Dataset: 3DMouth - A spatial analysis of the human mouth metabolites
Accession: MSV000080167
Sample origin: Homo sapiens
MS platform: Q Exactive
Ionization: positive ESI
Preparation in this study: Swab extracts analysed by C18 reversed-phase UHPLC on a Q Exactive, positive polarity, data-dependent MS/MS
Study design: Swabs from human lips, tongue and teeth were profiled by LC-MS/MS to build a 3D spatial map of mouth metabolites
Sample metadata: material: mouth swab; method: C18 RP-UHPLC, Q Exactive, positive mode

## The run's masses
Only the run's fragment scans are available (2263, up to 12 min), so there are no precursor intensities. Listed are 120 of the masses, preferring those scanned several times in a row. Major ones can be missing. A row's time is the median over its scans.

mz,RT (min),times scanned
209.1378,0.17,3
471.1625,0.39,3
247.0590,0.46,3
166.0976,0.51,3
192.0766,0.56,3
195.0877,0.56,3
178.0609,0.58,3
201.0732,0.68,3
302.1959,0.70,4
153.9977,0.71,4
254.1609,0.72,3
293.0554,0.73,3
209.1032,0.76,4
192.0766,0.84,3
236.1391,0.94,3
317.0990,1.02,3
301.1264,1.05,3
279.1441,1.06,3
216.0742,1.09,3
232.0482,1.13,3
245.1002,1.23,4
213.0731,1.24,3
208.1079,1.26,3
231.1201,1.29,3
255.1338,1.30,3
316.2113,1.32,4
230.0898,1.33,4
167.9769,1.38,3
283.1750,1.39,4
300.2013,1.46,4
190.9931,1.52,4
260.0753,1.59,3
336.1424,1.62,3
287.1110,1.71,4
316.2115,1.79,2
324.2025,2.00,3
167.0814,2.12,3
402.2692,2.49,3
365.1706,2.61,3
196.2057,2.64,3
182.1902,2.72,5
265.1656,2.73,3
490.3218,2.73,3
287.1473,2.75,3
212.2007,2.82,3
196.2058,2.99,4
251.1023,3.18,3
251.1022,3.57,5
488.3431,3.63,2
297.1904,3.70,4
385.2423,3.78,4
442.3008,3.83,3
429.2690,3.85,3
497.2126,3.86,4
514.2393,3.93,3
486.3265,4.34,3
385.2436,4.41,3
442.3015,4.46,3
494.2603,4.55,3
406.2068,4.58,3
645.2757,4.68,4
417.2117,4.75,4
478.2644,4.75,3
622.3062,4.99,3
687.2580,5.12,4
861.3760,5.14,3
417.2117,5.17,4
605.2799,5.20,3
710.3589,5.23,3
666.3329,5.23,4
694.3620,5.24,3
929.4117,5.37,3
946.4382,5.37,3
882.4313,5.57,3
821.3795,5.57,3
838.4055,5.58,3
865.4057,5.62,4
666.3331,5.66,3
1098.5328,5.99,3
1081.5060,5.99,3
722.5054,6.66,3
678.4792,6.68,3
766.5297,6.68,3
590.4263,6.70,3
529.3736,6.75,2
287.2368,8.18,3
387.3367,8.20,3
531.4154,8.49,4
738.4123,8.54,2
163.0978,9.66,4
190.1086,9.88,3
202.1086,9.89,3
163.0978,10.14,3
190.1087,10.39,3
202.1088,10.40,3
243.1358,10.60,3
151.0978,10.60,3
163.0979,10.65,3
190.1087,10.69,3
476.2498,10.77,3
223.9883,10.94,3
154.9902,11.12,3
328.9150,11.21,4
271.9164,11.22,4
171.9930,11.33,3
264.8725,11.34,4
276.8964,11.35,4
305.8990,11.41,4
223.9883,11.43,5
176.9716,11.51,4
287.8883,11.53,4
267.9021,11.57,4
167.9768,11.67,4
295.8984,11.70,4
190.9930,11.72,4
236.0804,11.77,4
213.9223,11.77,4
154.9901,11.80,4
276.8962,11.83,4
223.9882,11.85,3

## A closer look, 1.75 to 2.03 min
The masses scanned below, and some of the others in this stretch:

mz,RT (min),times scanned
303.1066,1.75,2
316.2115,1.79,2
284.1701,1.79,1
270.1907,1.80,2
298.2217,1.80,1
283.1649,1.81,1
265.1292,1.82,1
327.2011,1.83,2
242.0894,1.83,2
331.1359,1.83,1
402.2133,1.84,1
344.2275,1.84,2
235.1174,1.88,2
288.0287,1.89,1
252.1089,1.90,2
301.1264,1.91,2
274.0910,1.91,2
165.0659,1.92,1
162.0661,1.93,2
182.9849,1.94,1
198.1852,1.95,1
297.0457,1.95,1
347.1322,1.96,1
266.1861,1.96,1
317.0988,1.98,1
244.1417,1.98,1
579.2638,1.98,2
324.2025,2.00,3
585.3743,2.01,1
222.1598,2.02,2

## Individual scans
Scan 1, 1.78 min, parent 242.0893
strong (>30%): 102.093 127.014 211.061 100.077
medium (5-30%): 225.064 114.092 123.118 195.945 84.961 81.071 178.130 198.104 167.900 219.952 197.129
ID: Formula candidates: C11H13N3NaO2+ 0.26. Losses from the precursor: NH3 to 225.064. Low-mass fragments fit 100.077 C5H10NO+, 81.071 C6H9+.

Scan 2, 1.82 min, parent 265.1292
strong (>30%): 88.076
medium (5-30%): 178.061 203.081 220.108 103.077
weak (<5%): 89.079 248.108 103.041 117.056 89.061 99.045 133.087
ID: Ion C12H17N4O3+, likely [M+H]+ of C12H16N4O3; structure open.
Peak assignments:
88.076 C4H10NO+
103.077 C5H11O2+
178.061 C8H8N3O2+ loss of C4H9NO
203.081 C11H11N2O2+ loss of CH6N2O
220.108 C11H14N3O2+ loss of CH3NO
Candidates for C12H16N4O3 [M+H]+, with the chance of each:
NC(=O)Nc1cccc(NC(=O)N2CCOCC2)c1 (in silico) (10%)
NC(=O)Nc1ccc(NC(=O)N2CCOCC2)cc1 (in silico) (3%)
none of these (87%)

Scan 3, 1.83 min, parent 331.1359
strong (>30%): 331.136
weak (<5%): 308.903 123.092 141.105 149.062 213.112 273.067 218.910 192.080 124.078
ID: The ion is C13H24NaO8+. Another ion of the same compound would help confirm this.

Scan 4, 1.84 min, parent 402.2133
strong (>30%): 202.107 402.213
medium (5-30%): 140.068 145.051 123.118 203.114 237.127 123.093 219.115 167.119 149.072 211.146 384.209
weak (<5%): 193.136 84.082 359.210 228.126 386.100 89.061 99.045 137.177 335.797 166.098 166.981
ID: Ion C19H32NO8+, likely [M+H]+ of C19H31NO8; structure open. A better scan would help confirm this.
Peak assignments:
84.082 C5H10N+
123.118 C9H15+
202.107 C9H16NO4+
237.127 C17H17O+
359.210 C18H31O7+ loss of HNCO
402.213 C19H32NO8+ precursor
Candidates for C19H31NO8 [M+H]+, with the chance of each:
CC1(C)CC(OC(=O)CCC(=O)O)CC(C)(C)N1CCOC(=O)CCC(=O)O (in silico) (20%)
none of these (80%)

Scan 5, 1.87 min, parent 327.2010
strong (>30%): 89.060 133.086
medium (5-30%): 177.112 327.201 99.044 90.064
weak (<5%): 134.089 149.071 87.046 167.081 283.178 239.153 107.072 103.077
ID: Likely heptaethylene glycol, OCCOCCOCCOCCOCCOCCOCCO (C14H30O8, [M+H]+).
Peak assignments:
89.060 C4H9O2+ (*CCOCCO)
99.044 C5H7O2+
177.112 C8H17O4+ (*CCOCCOCCOCCO)
327.201 C14H31O8+ precursor
Candidates for C14H30O8 [M+H]+, with the chance of each:
heptaethylene glycol, OCCOCCOCCOCCOCCOCCOCCO (71%)
none of these (29%)

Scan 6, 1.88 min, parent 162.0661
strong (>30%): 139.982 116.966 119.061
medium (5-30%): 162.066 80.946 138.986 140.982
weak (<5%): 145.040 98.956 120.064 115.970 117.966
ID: Ion C8H8N3O+, likely [M+H]+ of C8H7N3O; structure open. Some main peaks are unassigned, so the spectrum may be mixed.

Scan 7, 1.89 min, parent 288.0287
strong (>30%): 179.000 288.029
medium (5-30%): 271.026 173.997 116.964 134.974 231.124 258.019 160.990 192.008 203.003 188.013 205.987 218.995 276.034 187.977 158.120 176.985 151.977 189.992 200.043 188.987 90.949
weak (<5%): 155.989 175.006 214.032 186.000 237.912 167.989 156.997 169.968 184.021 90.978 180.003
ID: Likely iron adduct ion: FeC10H16O6+.

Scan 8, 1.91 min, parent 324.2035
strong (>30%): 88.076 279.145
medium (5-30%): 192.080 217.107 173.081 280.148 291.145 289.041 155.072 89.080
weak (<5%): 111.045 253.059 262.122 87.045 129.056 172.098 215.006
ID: Formula candidates: C14H30NO7+ 0.21. Losses from the precursor: C2H7N to 279.145. Low-mass fragments fit 88.076 C4H10NO+.

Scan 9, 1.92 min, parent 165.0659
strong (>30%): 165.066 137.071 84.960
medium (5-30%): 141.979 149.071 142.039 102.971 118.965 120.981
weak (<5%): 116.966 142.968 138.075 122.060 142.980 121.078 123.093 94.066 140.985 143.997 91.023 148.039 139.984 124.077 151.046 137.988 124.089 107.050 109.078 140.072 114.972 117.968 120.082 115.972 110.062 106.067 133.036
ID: Ion formula probably C8H9N2O2+.

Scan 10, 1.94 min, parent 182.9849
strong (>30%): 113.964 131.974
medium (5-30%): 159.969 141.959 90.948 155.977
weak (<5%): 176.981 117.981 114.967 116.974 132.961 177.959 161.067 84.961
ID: Likely inorganic or metal-containing ion.

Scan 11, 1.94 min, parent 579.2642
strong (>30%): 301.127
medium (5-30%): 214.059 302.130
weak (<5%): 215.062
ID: Ion C26H36N8NaO6+, likely [2M+Na]+ of C13H18N4O3; structure open. Another ion of the same compound would help confirm this.

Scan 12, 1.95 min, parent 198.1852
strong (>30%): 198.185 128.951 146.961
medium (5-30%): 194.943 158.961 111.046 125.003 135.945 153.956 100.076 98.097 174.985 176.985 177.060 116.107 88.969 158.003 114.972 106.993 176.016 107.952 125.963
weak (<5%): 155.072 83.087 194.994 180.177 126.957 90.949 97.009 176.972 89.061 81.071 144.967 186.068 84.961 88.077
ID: Ion formula probably C12H24NO+. A better scan would help confirm this. Some main peaks are unassigned, so the spectrum may be mixed.

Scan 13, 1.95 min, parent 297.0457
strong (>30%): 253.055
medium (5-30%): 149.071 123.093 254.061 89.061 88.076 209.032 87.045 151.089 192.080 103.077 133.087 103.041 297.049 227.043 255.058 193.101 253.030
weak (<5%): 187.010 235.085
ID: Formula candidates: C12H14N2O3PS+ 0.33. Losses from the precursor: CO2 to 253.055. Low-mass fragments fit 89.061 C4H9O2+, 88.076 C4H10NO+, 87.045 C4H7O2+.

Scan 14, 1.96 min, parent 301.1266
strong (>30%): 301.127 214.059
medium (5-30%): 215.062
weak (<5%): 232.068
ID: Elutes with scan 11, and together they fit one molecule, C13H18N4O3, as [2M+Na]+ there and [M+Na]+ here. The ion is then C13H18N4NaO3+.
Peak assignments:
214.059 C9H9N3NaO2+ loss of C4H9NO
301.127 C13H18N4NaO3+ precursor

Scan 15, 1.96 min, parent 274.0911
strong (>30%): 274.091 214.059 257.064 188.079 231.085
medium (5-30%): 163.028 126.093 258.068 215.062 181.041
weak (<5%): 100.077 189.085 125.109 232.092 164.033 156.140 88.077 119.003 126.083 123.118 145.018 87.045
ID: Ion formula probably C10H13N5NaO3+.
Peak assignments:
88.077 C4H10NO+
100.077 C5H10NO+
125.109 C7H13N2+
126.093 C7H12NO+
214.059 C9H9N3NaO2+ loss of CH4N2O
231.085 C9H12N4NaO2+ loss of HNCO
257.064 C10H10N4NaO3+ loss of NH3
274.091 C10H13N5NaO3+ precursor

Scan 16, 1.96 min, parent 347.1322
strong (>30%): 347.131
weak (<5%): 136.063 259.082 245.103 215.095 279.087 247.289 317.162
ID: Ion formula probably C14H20N4NaO5+. Another ion of the same compound would help confirm this.

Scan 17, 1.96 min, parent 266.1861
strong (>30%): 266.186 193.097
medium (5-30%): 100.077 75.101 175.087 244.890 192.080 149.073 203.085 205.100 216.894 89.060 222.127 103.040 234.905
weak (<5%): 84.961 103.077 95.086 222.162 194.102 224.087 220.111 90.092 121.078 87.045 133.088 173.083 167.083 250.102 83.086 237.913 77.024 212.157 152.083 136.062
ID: The ion is C14H24N3O2+. A better scan would help confirm this.

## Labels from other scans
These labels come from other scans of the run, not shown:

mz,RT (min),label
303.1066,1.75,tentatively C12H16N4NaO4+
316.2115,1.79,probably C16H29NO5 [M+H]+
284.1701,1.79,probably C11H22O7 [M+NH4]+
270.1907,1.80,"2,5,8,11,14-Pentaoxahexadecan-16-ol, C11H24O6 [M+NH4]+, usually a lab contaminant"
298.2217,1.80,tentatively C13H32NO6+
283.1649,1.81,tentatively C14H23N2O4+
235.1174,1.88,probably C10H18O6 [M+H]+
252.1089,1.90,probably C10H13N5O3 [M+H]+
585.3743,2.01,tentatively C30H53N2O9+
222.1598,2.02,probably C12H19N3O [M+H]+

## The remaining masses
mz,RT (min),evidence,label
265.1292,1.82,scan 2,probably C12H16N4O3 [M+H]+
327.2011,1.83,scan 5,"likely heptaethylene glycol, C14H30O8 [M+H]+, usually a lab contaminant"
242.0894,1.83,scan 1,unassigned
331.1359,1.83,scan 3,probably C13H24NaO8+
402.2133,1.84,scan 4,probably C19H31NO8 [M+H]+
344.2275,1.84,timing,"probably [M+NH4]+ of the molecule that gives 327.2011 (likely heptaethylene glycol), usually a lab contaminant"
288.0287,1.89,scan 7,probably an iron adduct ion
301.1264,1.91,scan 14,probably C13H18N4O3 [M+Na]+
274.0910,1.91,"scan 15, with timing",probably [M+Na]+ of the molecule that gives 252.1089 (C10H13N5O3)
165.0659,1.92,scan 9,tentatively C8H9N2O2+
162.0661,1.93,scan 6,probably C8H7N3O [M+H]+ (the spectrum may be mixed)
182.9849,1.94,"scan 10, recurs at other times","probably an inorganic or metal-containing ion (perhaps background, or a peak's tail)"
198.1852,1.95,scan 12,tentatively C12H24NO+ (the spectrum may be mixed)
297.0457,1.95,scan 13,unassigned
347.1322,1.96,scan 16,tentatively C14H20N4NaO5+
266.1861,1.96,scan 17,probably C14H24N3O2+
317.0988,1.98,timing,probably [M+K]+ of the molecule that gives 301.1264 (C13H18N4O3)
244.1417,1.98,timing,probably [M+Na]+ of the molecule that gives 222.1598 (C12H19N3O)
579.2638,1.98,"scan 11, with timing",probably [2M+Na]+ of the molecule that gives 301.1264 (C13H18N4O3)
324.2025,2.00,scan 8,unassigned

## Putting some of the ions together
- At 1.83 min, 2 masses probably come from one molecule, likely heptaethylene glycol (C14H30O8), usually a lab contaminant: 327.2011 [M+H]+ and 344.2275 [M+NH4]+.
- At 1.90 min, 2 masses probably come from one molecule, C10H13N5O3: 252.1089 [M+H]+ and 274.0910 [M+Na]+.
- At 1.91 min, 3 masses probably come from one molecule, C13H18N4O3: 301.1264 [M+Na]+, 317.0988 [M+K]+ and 579.2638 [2M+Na]+.
- At 2.02 min, 2 masses probably come from one molecule, C12H19N3O: 222.1598 [M+H]+ and 244.1417 [M+Na]+.